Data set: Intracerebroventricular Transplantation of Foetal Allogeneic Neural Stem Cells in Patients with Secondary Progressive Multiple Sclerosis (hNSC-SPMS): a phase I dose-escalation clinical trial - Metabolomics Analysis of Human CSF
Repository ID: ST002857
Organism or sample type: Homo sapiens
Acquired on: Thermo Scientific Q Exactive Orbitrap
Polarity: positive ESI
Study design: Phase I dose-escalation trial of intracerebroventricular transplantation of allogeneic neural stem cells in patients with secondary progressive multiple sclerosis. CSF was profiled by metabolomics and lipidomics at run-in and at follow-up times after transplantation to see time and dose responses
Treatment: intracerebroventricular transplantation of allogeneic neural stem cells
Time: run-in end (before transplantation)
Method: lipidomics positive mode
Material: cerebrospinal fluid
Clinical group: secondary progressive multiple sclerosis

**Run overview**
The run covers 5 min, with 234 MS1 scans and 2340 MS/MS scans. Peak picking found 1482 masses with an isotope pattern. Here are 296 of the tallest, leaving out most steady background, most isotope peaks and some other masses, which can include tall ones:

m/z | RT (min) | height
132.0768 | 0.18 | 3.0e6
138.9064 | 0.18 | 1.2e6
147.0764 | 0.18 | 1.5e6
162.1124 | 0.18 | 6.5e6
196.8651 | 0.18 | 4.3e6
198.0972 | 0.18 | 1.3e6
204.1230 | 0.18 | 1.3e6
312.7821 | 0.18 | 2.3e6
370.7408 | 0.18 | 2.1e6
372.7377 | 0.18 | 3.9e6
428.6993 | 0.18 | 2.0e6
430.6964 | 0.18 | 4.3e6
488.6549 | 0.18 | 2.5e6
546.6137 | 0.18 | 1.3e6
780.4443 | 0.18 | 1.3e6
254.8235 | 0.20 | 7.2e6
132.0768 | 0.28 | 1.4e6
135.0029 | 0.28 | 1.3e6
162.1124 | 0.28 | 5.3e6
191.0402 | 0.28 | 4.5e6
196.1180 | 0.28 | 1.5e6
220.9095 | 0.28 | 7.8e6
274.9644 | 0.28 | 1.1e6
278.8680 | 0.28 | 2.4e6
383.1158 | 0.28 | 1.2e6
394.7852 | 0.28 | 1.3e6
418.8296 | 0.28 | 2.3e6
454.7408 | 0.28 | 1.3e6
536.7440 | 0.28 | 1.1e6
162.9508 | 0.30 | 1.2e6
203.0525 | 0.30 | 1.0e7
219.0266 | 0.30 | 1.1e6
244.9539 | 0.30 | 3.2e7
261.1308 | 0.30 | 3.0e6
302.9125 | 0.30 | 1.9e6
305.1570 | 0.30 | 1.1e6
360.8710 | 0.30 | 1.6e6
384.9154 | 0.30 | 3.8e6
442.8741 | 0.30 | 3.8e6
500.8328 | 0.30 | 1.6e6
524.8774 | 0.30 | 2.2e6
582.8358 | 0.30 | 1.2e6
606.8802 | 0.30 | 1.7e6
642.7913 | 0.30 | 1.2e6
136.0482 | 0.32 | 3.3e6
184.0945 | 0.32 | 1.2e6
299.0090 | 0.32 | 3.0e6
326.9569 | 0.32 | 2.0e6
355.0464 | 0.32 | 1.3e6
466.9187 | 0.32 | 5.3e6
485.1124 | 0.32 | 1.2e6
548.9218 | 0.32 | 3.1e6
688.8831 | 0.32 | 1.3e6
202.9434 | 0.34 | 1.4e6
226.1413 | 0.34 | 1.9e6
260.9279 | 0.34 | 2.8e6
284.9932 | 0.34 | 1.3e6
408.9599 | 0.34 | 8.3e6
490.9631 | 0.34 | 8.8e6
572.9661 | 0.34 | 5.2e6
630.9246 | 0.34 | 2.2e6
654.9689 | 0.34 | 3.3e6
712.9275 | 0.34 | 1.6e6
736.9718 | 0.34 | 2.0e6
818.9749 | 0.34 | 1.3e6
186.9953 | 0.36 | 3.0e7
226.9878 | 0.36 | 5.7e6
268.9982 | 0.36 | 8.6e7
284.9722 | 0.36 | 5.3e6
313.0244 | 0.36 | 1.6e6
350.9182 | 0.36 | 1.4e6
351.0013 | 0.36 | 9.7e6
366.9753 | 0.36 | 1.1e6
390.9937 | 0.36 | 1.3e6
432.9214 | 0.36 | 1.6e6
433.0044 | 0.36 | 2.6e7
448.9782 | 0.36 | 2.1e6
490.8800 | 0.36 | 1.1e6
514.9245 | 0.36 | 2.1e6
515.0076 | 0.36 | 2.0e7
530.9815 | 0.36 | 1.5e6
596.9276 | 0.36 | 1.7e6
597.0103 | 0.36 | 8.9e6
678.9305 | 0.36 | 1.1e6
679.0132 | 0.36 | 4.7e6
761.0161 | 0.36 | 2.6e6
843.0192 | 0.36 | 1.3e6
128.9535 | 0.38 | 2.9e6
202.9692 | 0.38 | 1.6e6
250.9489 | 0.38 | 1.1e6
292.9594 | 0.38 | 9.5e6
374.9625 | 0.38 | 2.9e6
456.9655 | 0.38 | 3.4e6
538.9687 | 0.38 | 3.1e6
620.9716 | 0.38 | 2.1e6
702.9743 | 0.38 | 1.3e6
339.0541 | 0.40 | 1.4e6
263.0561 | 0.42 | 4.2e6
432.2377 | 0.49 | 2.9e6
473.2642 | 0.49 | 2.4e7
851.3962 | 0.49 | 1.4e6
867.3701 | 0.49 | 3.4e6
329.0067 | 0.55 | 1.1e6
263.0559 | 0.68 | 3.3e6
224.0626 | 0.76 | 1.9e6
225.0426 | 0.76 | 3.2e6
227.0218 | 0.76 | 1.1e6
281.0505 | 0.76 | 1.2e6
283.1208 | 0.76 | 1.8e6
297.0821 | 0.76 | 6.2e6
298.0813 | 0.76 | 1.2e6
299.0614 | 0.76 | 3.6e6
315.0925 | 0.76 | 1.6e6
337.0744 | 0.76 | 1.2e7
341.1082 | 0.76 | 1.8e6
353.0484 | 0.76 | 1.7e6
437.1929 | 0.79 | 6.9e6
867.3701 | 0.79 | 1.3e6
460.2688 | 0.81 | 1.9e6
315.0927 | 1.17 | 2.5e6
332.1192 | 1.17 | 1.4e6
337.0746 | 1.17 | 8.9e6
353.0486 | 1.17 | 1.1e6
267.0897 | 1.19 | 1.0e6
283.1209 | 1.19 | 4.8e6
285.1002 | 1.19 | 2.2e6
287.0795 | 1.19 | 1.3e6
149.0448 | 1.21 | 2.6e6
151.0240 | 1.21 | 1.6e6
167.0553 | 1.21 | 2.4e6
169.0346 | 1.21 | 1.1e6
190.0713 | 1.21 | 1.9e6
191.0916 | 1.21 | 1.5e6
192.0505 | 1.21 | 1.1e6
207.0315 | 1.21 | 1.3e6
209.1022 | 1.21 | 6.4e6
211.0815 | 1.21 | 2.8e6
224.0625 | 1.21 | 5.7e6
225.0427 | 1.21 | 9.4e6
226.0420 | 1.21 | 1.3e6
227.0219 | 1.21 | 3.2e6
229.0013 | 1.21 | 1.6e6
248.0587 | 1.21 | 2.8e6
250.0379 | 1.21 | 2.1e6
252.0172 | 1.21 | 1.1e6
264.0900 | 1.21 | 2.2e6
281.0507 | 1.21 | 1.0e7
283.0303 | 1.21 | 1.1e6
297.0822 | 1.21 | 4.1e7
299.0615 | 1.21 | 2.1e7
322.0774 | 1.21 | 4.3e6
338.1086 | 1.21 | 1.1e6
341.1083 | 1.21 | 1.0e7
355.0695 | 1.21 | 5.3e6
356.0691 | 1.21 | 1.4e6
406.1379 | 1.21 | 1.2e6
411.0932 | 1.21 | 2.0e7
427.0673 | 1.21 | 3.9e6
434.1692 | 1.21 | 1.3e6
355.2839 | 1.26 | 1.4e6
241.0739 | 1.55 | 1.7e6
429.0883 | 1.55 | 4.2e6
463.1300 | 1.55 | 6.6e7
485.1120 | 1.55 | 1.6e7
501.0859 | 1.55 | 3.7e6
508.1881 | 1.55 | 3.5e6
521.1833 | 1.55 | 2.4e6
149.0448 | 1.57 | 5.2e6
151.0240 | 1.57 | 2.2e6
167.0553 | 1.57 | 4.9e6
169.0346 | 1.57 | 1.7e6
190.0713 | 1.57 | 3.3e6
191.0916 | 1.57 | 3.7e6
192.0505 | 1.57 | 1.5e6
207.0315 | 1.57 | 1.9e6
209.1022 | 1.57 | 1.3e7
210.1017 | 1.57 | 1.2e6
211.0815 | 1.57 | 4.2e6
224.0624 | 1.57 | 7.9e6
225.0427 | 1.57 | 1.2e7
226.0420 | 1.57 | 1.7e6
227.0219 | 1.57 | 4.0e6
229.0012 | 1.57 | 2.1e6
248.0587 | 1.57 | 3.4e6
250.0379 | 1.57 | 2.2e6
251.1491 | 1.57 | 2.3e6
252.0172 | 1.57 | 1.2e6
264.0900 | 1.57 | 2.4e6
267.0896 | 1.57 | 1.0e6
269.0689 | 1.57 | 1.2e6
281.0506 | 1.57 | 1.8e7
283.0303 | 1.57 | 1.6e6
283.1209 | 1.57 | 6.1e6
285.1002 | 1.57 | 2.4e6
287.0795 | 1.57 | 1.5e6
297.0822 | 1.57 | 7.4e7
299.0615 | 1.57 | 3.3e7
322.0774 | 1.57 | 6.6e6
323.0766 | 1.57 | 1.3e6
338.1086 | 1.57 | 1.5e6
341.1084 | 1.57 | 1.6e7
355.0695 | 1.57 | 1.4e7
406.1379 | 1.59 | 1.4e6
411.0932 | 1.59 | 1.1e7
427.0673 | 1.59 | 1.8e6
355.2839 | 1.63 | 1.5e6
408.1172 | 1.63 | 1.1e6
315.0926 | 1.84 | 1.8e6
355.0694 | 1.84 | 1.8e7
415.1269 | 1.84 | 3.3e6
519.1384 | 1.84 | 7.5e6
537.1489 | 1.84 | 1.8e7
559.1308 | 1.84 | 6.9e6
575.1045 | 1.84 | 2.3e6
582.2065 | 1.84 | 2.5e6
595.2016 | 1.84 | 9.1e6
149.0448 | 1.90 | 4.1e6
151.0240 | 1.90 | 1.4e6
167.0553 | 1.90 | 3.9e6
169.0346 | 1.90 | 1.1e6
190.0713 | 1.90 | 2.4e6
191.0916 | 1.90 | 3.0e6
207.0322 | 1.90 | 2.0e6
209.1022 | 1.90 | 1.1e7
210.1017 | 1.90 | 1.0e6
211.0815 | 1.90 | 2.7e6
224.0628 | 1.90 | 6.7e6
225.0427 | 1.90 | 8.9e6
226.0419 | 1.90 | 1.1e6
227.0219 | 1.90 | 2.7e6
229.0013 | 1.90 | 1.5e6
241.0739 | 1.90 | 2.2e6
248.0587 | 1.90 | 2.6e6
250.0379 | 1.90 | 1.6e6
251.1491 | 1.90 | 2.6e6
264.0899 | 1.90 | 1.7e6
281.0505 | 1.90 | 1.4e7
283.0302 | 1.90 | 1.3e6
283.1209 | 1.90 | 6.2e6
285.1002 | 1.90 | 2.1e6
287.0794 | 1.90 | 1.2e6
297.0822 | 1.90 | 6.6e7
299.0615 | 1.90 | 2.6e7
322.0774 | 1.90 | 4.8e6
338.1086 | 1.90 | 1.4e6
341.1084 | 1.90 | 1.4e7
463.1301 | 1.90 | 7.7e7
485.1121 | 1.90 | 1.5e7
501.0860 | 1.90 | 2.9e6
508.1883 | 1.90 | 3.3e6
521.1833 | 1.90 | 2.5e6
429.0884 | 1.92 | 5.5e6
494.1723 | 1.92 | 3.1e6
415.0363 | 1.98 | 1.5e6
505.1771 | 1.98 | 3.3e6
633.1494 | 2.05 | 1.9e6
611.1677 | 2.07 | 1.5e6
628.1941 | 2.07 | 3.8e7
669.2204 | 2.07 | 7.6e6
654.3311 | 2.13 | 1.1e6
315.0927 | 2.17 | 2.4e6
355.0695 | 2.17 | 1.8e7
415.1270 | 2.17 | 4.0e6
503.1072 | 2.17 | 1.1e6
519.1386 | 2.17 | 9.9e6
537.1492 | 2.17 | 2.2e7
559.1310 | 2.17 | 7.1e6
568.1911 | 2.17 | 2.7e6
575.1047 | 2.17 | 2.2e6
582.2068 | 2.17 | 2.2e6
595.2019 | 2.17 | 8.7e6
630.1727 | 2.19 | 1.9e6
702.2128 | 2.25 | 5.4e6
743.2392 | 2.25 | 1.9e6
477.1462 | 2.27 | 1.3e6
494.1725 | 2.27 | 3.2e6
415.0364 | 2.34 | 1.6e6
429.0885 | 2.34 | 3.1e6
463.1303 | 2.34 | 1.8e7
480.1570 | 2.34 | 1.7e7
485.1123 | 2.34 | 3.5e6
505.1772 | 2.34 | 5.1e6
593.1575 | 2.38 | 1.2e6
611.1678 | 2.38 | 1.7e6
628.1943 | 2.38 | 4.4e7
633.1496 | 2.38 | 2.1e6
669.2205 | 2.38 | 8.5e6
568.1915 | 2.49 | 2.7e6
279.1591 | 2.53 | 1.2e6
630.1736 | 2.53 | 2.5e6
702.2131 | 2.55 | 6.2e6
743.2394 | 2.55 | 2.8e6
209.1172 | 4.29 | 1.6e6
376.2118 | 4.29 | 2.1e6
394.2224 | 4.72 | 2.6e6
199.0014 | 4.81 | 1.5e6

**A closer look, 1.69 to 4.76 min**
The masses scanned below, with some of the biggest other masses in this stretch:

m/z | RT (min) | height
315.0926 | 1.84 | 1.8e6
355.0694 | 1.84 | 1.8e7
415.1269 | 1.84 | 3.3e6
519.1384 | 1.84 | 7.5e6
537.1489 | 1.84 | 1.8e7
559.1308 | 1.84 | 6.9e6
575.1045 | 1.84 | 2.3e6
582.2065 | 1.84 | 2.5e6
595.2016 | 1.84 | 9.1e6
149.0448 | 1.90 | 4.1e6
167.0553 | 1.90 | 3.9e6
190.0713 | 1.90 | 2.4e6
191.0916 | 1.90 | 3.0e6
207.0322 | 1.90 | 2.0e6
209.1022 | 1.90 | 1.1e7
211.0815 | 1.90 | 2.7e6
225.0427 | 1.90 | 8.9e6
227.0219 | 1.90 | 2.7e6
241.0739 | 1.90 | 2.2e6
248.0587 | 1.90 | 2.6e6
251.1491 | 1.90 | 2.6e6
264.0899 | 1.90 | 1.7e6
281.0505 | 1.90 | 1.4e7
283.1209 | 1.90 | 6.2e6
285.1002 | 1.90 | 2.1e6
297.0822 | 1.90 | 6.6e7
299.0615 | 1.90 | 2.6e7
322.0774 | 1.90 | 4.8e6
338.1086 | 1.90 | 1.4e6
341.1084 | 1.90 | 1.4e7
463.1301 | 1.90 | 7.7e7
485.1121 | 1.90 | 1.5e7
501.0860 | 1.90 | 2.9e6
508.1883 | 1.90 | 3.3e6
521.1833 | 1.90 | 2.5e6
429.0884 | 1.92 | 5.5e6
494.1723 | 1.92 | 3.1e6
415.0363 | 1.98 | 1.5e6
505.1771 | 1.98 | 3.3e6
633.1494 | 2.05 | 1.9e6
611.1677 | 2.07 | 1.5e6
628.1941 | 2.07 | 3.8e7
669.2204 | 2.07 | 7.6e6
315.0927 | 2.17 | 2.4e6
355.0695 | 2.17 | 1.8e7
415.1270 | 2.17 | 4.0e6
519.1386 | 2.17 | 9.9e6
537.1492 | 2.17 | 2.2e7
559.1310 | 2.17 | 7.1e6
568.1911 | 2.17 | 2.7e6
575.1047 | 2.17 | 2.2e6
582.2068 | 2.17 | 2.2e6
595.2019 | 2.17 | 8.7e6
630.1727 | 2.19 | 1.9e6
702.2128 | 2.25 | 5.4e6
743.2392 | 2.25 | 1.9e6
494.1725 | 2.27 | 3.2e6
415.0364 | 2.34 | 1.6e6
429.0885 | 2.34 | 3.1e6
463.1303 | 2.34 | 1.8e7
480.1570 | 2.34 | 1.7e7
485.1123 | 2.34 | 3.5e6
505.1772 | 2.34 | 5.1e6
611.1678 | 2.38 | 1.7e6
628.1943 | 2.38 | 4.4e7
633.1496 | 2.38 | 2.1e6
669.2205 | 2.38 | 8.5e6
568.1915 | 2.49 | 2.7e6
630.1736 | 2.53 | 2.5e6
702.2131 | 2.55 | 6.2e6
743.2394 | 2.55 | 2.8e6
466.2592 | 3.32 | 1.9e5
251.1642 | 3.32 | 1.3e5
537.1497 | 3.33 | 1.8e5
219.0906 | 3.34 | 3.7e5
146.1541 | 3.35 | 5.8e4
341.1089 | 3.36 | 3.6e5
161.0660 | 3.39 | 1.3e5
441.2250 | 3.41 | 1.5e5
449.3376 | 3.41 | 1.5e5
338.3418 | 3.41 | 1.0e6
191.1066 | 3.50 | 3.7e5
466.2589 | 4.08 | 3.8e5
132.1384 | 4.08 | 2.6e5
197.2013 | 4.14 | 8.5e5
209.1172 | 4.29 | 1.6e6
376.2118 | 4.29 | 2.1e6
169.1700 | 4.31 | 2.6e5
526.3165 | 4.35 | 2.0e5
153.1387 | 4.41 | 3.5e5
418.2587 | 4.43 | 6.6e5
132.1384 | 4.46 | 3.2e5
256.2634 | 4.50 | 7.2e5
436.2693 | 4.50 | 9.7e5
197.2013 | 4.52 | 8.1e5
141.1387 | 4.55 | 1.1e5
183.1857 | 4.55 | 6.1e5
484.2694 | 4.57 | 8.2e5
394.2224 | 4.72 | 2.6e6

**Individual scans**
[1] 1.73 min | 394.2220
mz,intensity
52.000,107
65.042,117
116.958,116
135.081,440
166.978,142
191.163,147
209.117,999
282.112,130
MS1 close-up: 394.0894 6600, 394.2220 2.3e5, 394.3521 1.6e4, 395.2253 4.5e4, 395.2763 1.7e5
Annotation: Likely Bisphenol A bis(2,3-dihydroxypropyl) ether, CC(C)(c1ccc(OCC(O)CO)cc1)c1ccc(OCC(O)CO)cc1 (C21H28O6, [M+NH4]+). Estimated probability 0.84. Likely class: Benzene and substituted derivatives.
Peak formulas, by exact mass: 282.112: C14H18O6+•; 209.117: C12H17O3+; 135.081: C9H11O+
Structure candidates for C21H28O6 [M+NH4]+, most likely first: 84% Bisphenol A bis(2,3-dihydroxypropyl) ether, CC(C)(c1ccc(OCC(O)CO)cc1)c1ccc(OCC(O)CO)cc1; 16% something else

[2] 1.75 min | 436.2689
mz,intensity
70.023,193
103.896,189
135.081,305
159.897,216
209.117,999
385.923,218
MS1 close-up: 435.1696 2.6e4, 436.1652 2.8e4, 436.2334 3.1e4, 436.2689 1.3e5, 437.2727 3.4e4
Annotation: Tentative composition C24H38NO6+. Estimated probability 0.62.
Peak formulas, by exact mass: 209.117: C12H17O3+; 135.081: C9H11O+

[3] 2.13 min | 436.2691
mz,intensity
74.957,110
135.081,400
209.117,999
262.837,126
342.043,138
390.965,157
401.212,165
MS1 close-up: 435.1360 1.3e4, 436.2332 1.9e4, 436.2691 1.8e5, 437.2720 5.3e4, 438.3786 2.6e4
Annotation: Tentative composition C24H38NO6+. Estimated probability 0.60.
Peak formulas, by exact mass: 209.117: C12H17O3+; 135.081: C9H11O+

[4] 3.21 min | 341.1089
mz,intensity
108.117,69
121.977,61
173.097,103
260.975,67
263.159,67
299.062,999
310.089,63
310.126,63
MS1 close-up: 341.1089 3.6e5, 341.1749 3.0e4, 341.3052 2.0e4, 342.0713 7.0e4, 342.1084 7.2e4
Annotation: Reads as siloxane background ion. This scan alone may not settle the call. Estimated probability 0.93.

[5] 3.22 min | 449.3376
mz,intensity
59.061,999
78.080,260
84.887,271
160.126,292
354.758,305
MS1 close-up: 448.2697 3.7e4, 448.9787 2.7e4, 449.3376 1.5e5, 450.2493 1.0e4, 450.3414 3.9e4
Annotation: Tentative composition C26H45N2O4+. This scan alone may not settle the call. Estimated probability 0.77.
Peak formulas, by exact mass: 160.126: C12H16+•; 59.061: C2H7N2+

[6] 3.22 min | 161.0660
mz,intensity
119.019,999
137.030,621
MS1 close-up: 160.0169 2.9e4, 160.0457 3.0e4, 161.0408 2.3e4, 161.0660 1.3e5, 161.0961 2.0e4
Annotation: Reads as magnesium adduct ion (MgC5H13O4+). Estimated probability 0.81.

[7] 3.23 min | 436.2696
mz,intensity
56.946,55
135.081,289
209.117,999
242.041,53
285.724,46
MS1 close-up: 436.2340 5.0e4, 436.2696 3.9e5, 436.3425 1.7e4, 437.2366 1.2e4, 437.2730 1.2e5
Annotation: Tentative composition C24H38NO6+. Estimated probability 0.69.
Peak formulas, by exact mass: 209.117: C12H17O3+; 135.081: C9H11O+
Structure candidates for C24H34O6 [M+NH4]+, most likely first: 12% CCOC1CC2C(C)=C(OC)C(=O)C3C4(C)C(=O)C(OC)=CC(C)C4CC(O1)C23C; 88% something else

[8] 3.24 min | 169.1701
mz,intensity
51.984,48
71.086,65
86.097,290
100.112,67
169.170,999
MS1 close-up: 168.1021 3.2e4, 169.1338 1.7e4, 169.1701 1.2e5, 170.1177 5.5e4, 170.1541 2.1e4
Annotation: Likely formula C10H20N2 ([M+H]+, ion C10H21N2+). Estimated probability 0.78.
Peak formulas, by exact mass: 169.170: precursor; 100.112: C6H14N+ (C4H7N lost); 86.097: C5H12N+ (C5H9N lost); 71.086: C5H11+ (C5H10N2 lost)
Structure candidates for C10H20N2 [M+H]+, most likely first: 31% 4-Piperidinopiperidine, C1CCN(C2CCNCC2)CC1; 69% something else

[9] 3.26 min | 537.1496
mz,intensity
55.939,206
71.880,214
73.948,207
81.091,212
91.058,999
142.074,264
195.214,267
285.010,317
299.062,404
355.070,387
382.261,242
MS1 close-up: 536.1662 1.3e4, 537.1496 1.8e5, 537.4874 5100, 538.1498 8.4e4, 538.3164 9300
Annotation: Reads as siloxane background ion. This scan alone may not settle the call. Estimated probability 0.93.

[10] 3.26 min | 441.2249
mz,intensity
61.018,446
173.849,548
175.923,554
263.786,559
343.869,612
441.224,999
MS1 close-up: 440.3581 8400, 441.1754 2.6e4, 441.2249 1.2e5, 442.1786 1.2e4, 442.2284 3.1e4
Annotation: Tentative composition C24H34NaO6+. This scan alone may not settle the call. Some main peaks are unassigned, so the spectrum may be mixed.

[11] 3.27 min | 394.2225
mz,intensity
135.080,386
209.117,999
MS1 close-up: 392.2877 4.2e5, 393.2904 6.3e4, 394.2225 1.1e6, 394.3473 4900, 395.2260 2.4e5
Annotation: Likely Bisphenol A bis(2,3-dihydroxypropyl) ether, CC(C)(c1ccc(OCC(O)CO)cc1)c1ccc(OCC(O)CO)cc1 (C21H28O6, [M+NH4]+). Estimated probability 0.84. Likely class: Benzene and substituted derivatives.
Peak formulas, by exact mass: 209.117: C12H17O3+; 135.080: C9H11O+
Structure candidates for C21H28O6 [M+NH4]+, most likely first: 84% Bisphenol A bis(2,3-dihydroxypropyl) ether, CC(C)(c1ccc(OCC(O)CO)cc1)c1ccc(OCC(O)CO)cc1; 16% something else

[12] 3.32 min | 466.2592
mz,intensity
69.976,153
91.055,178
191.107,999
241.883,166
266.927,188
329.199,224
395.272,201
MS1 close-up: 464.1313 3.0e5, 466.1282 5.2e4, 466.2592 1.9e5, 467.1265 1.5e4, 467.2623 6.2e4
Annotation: Tentative composition C28H36NO5+. Estimated probability 0.57.
Peak formulas, by exact mass: 329.199: C20H27NO3+•; 191.107: C12H15O2+; 91.055: C7H7+

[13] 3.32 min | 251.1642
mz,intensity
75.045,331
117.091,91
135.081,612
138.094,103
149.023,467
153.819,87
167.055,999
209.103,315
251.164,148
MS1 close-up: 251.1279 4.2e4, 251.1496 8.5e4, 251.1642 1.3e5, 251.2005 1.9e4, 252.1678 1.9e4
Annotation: Tentative composition C15H23O3+. Some main peaks are unassigned, so the spectrum may be mixed. The spectrum may be mixed.

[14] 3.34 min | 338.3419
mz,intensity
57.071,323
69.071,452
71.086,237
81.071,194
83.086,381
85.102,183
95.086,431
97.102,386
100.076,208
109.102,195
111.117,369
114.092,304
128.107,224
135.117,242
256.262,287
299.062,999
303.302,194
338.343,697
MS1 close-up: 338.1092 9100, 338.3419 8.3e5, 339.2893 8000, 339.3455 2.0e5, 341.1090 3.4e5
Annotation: Ion formula C22H44NO+; adduct and structure open. Estimated probability 1.00. Likely class: Fatty Acyls.
Peak formulas, by exact mass: 338.343: precursor; 135.117: C10H15+; 128.107: C7H14NO+; 114.092: C6H12NO+; 111.117: C8H15+; 109.102: C8H13+; 100.076: C5H10NO+; 97.102: C7H13+; 95.086: C7H11+; 85.102: C6H13+; 83.086: C6H11+; 81.071: C6H9+; 71.086: C5H11+; 69.071: C5H9+; 57.071: C4H9+

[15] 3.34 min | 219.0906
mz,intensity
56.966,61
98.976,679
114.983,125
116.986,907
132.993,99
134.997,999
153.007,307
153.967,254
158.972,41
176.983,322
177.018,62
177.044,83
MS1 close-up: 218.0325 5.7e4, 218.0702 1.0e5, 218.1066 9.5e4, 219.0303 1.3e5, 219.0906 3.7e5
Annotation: Reads as calcium adduct ion (CaC8H19O4+). Estimated probability 0.91.

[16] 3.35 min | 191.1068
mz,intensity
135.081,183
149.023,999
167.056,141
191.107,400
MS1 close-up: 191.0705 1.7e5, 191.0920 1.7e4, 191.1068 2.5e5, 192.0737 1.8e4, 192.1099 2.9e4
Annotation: Ion formula C12H15O2+; adduct and structure open. Another ion of the same compound would help confirm this. Some main peaks are unassigned, so the spectrum may be mixed.

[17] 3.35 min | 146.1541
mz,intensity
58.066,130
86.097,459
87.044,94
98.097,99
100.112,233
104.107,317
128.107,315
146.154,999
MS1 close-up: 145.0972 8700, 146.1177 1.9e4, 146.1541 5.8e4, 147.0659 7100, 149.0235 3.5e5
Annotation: Likely formula C8H19NO ([M+H]+, ion C8H20NO+). Estimated probability 0.89.
Peak formulas, by exact mass: 146.154: precursor; 104.107: C5H14NO+ (C3H6 lost); 100.112: C6H14N+ (C2H6O lost); 98.097: C6H12N+; 86.097: C5H12N+ (C3H8O lost); 58.066: C3H8N+ (C5H12O lost)

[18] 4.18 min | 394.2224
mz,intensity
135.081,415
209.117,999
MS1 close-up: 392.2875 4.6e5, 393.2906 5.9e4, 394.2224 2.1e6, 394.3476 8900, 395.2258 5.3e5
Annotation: Bisphenol A bis(2,3-dihydroxypropyl) ether, CC(C)(c1ccc(OCC(O)CO)cc1)c1ccc(OCC(O)CO)cc1; C21H28O6, [M+NH4]+. No standard was run. Estimated probability 0.90. Likely class: Benzene and substituted derivatives.
Peak formulas, by exact mass: 209.117: C12H17O3+; 135.081: C9H11O+
Structure candidates for C21H28O6 [M+NH4]+, most likely first: 90% Bisphenol A bis(2,3-dihydroxypropyl) ether, CC(C)(c1ccc(OCC(O)CO)cc1)c1ccc(OCC(O)CO)cc1; 10% something else

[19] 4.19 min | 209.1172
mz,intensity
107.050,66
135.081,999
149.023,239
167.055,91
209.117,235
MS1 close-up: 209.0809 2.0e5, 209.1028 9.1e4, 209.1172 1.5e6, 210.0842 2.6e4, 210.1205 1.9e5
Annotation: Ion formula C12H17O3+; adduct and structure open. May be an in-source fragment. Estimated probability 0.99.
Peak formulas, by exact mass: 209.117: precursor; 135.081: C9H11O+ (C3H6O2 lost); 107.050: C7H7O+

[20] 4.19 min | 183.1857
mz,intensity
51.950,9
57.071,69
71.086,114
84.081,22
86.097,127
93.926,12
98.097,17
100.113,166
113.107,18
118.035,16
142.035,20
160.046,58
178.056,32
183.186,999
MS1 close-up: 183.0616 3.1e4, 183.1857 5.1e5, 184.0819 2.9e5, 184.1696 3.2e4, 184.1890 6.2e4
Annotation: Ion formula C11H23N2+; adduct and structure open. Estimated probability 0.99.
Peak formulas, by exact mass: 183.186: precursor; 113.107: C6H13N2+ (C5H10 lost); 100.113: C6H14N+ (C5H9N lost); 98.097: C6H12N+ (C5H11N lost); 86.097: C5H12N+ (C6H11N lost); 84.081: C5H10N+ (C6H13N lost); 71.086: C5H11+; 57.071: C4H9+

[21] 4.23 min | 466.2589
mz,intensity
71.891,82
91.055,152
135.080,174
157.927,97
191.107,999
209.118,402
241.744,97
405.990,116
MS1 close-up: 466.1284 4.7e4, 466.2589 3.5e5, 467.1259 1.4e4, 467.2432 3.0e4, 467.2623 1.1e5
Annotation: Likely formula C28H32O5 ([M+NH4]+, ion C28H36NO5+). Estimated probability 0.91. Likely class: Benzene and substituted derivatives.
Peak formulas, by exact mass: 209.118: C12H17O3+; 191.107: C12H15O2+; 135.080: C9H11O+; 91.055: C7H7+
Structure candidates for C28H32O5 [M+NH4]+, most likely first: 19% CC(C)(c1ccc(OCC(O)COCc2ccccc2)cc1)c1ccc(OCC2CO2)cc1 (in silico); 81% something else

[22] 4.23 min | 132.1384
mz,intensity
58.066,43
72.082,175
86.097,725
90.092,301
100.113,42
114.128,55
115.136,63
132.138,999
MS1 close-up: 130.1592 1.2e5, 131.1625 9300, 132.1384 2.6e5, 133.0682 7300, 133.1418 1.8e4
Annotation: Ion formula C7H18NO+; adduct and structure open. Estimated probability 1.00. Likely class: Organonitrogen compounds.
Peak formulas, by exact mass: 132.138: precursor; 114.128: C7H16N+ (H2O lost); 100.113: C6H14N+ (CH4O lost); 90.092: C4H12NO+ (C3H6 lost); 86.097: C5H12N+ (C2H6O lost); 72.082: C4H10N+ (C3H8O lost); 58.066: C3H8N+ (C4H10O lost)

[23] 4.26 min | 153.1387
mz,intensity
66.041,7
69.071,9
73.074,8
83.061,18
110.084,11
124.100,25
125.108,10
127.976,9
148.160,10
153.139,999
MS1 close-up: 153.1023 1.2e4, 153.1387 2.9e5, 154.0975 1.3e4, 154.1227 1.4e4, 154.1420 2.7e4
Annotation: Ion formula C9H17N2+; adduct and structure open. Estimated probability 1.00.
Peak formulas, by exact mass: 153.139: precursor; 125.108: C7H13N2+ (C2H4 lost); 83.061: C4H7N2+ (C5H10 lost); 69.071: C5H9+ (C4H8N2 lost)

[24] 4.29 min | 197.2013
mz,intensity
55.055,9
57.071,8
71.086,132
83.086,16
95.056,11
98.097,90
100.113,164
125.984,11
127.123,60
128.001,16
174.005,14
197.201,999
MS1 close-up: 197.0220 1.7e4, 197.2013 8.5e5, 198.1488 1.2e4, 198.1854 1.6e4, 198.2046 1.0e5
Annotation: Ion formula C12H25N2+; adduct and structure open. Estimated probability 0.99.
Peak formulas, by exact mass: 197.201: precursor; 127.123: C7H15N2+ (C5H10 lost); 100.113: C6H14N+ (C6H11N lost); 98.097: C6H12N+ (C6H13N lost); 83.086: C6H11+; 71.086: C5H11+; 57.071: C4H9+; 55.055: C4H7+

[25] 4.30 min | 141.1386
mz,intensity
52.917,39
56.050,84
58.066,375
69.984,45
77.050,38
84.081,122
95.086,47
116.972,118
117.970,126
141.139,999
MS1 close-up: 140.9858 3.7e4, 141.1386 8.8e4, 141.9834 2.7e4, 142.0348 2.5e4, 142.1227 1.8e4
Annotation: Ion formula C8H17N2+; adduct and structure open. Estimated probability 1.00.
Peak formulas, by exact mass: 141.139: precursor; 95.086: C7H11+ (CH6N2 lost); 84.081: C5H10N+ (C3H7N lost); 58.066: C3H8N+ (C5H9N lost); 56.050: C3H6N+ (C5H11N lost)

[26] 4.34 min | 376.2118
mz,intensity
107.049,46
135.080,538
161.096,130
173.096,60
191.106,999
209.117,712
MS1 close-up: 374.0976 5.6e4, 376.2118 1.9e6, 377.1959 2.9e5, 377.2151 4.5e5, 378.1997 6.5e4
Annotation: C21H26O5, seen as [M+NH4]+. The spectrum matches Bisphenol A (2,3-dihydroxypropyl) glycidyl ether, CC(C)(c1ccc(OCC(O)CO)cc1)c1ccc(OCC2CO2)cc1 (MSI level 2). Isomers are not excluded.
Peak formulas, by exact mass: 209.117: C12H17O3+; 191.106: C12H15O2+; 173.096: C12H13O+; 161.096: C11H13O+; 135.080: C9H11O+

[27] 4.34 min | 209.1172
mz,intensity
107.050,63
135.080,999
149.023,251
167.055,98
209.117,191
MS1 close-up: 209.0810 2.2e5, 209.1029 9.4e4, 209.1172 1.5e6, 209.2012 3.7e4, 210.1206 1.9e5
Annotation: Elutes with scan 26, whose fragments include this mass, so it may be a piece formed before the scan. Going by this scan only: Ion formula C12H17O3+; adduct and structure open. May be an in-source fragment. Estimated probability 0.99.
Peak formulas, by exact mass: 209.117: precursor; 135.080: C9H11O+ (C3H6O2 lost); 107.050: C7H7O+

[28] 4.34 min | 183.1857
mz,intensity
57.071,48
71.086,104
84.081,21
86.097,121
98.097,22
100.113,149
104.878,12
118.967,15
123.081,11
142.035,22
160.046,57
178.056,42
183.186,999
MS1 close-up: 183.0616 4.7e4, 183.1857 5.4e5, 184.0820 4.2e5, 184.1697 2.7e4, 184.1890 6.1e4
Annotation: Ion formula C11H23N2+; adduct and structure open. Estimated probability 0.99.
Peak formulas, by exact mass: 183.186: precursor; 100.113: C6H14N+ (C5H9N lost); 98.097: C6H12N+ (C5H11N lost); 86.097: C5H12N+ (C6H11N lost); 84.081: C5H10N+ (C6H13N lost); 71.086: C5H11+; 57.071: C4H9+

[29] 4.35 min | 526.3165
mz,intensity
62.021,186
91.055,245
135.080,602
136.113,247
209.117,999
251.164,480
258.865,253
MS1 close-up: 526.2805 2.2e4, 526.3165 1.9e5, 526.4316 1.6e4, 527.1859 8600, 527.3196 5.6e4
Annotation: Ion formula C31H44NO6+; adduct and structure open. Estimated probability 0.93. Likely class: Benzene and substituted derivatives.
Peak formulas, by exact mass: 251.164: C15H23O3+; 209.117: C12H17O3+; 135.080: C9H11O+; 91.055: C7H7+

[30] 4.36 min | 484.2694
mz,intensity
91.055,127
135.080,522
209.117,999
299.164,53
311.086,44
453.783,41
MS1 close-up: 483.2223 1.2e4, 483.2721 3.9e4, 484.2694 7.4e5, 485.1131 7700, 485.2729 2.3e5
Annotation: Likely formula C28H34O6 ([M+NH4]+, ion C28H38NO6+). Estimated probability 0.99. Likely class: Benzene and substituted derivatives.
Peak formulas, by exact mass: 299.164: C19H23O3+; 209.117: C12H17O3+; 135.080: C9H11O+; 91.055: C7H7+
Structure candidates for C28H34O6 [M+NH4]+, most likely first: 22% CC(C)(c1ccc(OCC(O)CO)cc1)c1ccc(OCC(O)COCc2ccccc2)cc1 (in silico); 78% something else

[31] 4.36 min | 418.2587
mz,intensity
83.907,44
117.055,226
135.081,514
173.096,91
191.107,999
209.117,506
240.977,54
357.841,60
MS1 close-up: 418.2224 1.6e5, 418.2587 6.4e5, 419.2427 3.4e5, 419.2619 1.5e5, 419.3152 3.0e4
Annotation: Likely formula C24H32O5 ([M+NH4]+, ion C24H36NO5+). Estimated probability 0.99. Likely class: Benzene and substituted derivatives.
Peak formulas, by exact mass: 209.117: C12H17O3+; 191.107: C12H15O2+; 173.096: C12H13O+; 135.081: C9H11O+; 117.055: C5H9O3+
Structure candidates for C24H32O5 [M+NH4]+, most likely first: 27% CCCOCC(O)COc1ccc(C(C)(C)c2ccc(OCC3CO3)cc2)cc1; 16% CC(C)OCC(O)COc1ccc(C(C)(C)c2ccc(OCC3CO3)cc2)cc1 (in silico); 57% something else

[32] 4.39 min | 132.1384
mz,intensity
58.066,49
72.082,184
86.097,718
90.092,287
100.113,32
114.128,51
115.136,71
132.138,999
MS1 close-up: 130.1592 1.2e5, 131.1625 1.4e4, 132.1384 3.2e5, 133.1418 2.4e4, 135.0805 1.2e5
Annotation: Ion formula C7H18NO+; adduct and structure open. Estimated probability 1.00. Likely class: Organonitrogen compounds.
Peak formulas, by exact mass: 132.138: precursor; 114.128: C7H16N+ (H2O lost); 100.113: C6H14N+ (CH4O lost); 90.092: C4H12NO+ (C3H6 lost); 86.097: C5H12N+ (C2H6O lost); 72.082: C4H10N+ (C3H8O lost); 58.066: C3H8N+ (C4H10O lost)

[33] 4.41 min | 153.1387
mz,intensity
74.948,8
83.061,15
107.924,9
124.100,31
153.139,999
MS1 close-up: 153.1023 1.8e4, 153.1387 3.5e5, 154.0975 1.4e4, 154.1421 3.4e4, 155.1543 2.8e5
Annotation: Ion formula C9H17N2+; adduct and structure open. Estimated probability 0.97.
Peak formulas, by exact mass: 153.139: precursor; 83.061: C4H7N2+ (C5H10 lost)

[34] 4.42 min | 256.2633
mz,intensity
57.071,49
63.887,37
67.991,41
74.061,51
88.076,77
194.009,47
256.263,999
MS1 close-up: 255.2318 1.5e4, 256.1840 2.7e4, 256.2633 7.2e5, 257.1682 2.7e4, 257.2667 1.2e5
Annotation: Ion formula C16H34NO+; adduct and structure open. Estimated probability 1.00.
Peak formulas, by exact mass: 256.263: precursor; 88.076: C4H10NO+; 74.061: C3H8NO+; 57.071: C4H9+
Structure candidates for C16H33NO [M+H]+, most likely first: 35% Palmitamide, CCCCCCCCCCCCCCCC(N)=O; 65% something else

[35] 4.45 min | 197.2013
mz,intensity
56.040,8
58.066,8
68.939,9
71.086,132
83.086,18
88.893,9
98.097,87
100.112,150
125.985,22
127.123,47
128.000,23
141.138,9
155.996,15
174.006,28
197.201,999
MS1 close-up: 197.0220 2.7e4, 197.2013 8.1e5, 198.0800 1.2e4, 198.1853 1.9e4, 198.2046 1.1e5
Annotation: Ion formula C12H25N2+; adduct and structure open. Estimated probability 0.99.
Peak formulas, by exact mass: 197.201: precursor; 141.138: C8H17N2+ (C4H8 lost); 127.123: C7H15N2+ (C5H10 lost); 100.112: C6H14N+ (C6H11N lost); 98.097: C6H12N+ (C6H13N lost); 83.086: C6H11+; 71.086: C5H11+; 58.066: C3H8N+

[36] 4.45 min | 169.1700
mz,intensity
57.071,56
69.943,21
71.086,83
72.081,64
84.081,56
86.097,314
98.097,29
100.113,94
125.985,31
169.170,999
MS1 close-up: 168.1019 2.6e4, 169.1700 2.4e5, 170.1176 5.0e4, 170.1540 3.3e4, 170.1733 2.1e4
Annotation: Ion formula C10H21N2+; adduct and structure open. Estimated probability 0.99.
Peak formulas, by exact mass: 169.170: precursor; 100.113: C6H14N+ (C4H7N lost); 98.097: C6H12N+ (C4H9N lost); 86.097: C5H12N+ (C5H9N lost); 84.081: C5H10N+ (C5H11N lost); 72.081: C4H10N+ (C6H11N lost); 71.086: C5H11+ (C5H10N2 lost); 57.071: C4H9+

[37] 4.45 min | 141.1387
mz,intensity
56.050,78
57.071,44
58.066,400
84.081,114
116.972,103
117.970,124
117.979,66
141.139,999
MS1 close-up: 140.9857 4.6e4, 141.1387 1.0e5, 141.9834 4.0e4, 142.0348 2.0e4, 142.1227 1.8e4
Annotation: Ion formula C8H17N2+; adduct and structure open. Estimated probability 1.00.
Peak formulas, by exact mass: 141.139: precursor; 84.081: C5H10N+ (C3H7N lost); 58.066: C3H8N+ (C5H9N lost); 57.071: C4H9+ (C4H8N2 lost); 56.050: C3H6N+ (C5H11N lost)

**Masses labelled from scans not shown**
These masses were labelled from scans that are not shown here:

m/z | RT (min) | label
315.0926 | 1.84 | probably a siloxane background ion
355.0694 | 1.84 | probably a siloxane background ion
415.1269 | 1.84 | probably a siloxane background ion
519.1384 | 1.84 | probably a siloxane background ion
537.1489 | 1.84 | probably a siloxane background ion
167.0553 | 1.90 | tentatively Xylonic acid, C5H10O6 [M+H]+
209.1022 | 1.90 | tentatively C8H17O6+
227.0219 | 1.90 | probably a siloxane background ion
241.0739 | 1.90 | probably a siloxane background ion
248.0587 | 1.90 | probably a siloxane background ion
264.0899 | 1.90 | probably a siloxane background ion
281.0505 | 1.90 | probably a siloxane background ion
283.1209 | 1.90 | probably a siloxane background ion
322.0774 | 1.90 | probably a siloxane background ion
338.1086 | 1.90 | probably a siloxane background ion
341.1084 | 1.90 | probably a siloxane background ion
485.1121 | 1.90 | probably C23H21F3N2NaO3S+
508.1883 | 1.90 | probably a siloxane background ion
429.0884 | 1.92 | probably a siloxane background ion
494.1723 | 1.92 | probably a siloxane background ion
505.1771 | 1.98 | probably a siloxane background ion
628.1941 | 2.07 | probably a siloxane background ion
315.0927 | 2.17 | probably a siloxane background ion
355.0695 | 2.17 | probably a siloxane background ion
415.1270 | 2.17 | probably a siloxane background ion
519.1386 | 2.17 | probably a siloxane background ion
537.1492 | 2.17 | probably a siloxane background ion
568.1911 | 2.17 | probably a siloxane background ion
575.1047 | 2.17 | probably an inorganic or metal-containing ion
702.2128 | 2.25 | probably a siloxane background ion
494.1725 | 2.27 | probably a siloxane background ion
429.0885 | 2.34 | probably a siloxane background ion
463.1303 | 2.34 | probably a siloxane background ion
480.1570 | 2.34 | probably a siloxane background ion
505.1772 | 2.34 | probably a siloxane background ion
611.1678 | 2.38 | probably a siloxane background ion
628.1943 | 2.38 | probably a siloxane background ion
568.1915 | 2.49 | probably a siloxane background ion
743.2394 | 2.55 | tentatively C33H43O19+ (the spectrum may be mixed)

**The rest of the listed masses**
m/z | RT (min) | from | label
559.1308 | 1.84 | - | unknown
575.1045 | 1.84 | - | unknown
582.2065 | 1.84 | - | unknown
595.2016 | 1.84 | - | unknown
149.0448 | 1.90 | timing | probably [M+H-H2O]+ of the molecule that gives 167.0553 (tentatively Xylonic acid)
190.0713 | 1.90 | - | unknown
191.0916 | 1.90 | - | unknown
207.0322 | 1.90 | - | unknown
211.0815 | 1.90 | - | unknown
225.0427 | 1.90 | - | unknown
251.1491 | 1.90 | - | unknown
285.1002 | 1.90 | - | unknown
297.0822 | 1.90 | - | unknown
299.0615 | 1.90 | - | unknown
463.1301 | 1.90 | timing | probably [M+H]+ of the molecule that gives 485.1121 (C23H21F3N2O3S)
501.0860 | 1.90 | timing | probably [M+K]+ of the molecule that gives 485.1121 (C23H21F3N2O3S)
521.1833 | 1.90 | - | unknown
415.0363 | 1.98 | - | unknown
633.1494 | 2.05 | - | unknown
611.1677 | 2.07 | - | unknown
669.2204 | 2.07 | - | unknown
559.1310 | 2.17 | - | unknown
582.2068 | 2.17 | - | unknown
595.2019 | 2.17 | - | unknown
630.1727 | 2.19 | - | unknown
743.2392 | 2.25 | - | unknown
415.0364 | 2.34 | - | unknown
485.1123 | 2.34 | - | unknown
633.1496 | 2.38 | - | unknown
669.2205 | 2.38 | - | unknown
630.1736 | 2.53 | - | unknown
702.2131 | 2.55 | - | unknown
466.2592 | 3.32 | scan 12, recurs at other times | tentatively C28H36NO5+ (perhaps background, or a peak's tail)
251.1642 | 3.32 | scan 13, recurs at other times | tentatively C15H23O3+ (the spectrum may be mixed) (perhaps background, or a peak's tail)
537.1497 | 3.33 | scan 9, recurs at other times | probably a siloxane background ion (perhaps background, or a peak's tail)
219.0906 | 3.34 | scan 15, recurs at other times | probably a calcium adduct ion (perhaps background, or a peak's tail)
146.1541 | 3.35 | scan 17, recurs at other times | probably C8H19NO [M+H]+ (perhaps background, or a peak's tail)
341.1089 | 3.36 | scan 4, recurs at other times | probably a siloxane background ion (perhaps background, or a peak's tail)
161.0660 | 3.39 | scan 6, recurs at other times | probably a magnesium adduct ion (perhaps background, or a peak's tail)
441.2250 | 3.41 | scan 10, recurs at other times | tentatively C24H34NaO6+ (the spectrum may be mixed) (perhaps background, or a peak's tail)
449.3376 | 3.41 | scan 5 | tentatively C26H45N2O4+
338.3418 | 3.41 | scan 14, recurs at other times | C22H44NO+ (perhaps background, or a peak's tail)
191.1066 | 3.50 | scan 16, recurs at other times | probably C12H15O2+ (the spectrum may be mixed) (perhaps background, or a peak's tail)
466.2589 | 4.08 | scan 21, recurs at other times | probably C28H32O5 [M+NH4]+ (perhaps background, or a peak's tail)
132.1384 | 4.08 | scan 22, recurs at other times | C7H18NO+ (perhaps background, or a peak's tail)
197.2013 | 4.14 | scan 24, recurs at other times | C12H25N2+ (perhaps background, or a peak's tail)
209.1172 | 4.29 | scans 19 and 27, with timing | C12H17O3+, probably an in-source fragment of the molecule that gives 376.2118 (C21H26O5), usually a lab contaminant
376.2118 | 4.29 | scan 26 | putatively Bisphenol A (2,3-dihydroxypropyl) glycidyl ether, C21H26O5 [M+NH4]+, usually a lab contaminant
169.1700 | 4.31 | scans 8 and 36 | probably C10H20N2 [M+H]+
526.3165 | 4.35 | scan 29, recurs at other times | C31H44NO6+ (perhaps background, or a peak's tail)
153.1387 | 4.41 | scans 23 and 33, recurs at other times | C9H17N2+ (perhaps background, or a peak's tail)
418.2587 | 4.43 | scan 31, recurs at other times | probably C24H32O5 [M+NH4]+ (perhaps background, or a peak's tail)
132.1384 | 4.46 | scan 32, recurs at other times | C7H18NO+ (perhaps background, or a peak's tail)
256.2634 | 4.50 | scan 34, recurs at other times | C16H34NO+ (perhaps background, or a peak's tail)
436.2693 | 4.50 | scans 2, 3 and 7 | tentatively C24H38NO6+
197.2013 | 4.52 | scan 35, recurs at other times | C12H25N2+ (perhaps background, or a peak's tail)
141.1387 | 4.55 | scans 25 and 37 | C8H17N2+
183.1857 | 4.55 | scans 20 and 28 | C11H23N2+
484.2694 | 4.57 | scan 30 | probably C28H34O6 [M+NH4]+
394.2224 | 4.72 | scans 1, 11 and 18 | likely Bisphenol A bis(2,3-dihydroxypropyl) ether, C21H28O6 [M+NH4]+, usually a lab contaminant

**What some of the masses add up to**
- At 1.90 min, 2 masses probably come from one molecule, tentatively Xylonic acid (C5H10O6): 167.0553 [M+H]+ and 149.0448 [M+H-H2O]+.
- At 1.90 min, 3 masses probably come from one molecule, C23H21F3N2O3S: 485.1121 [M+Na]+, 463.1301 [M+H]+ and 501.0860 [M+K]+.
- At 4.29 min, 2 masses probably come from one molecule, putatively Bisphenol A (2,3-dihydroxypropyl) glycidyl ether (C21H26O5), usually a lab contaminant: 376.2118 [M+NH4]+ and 209.1172 fragment.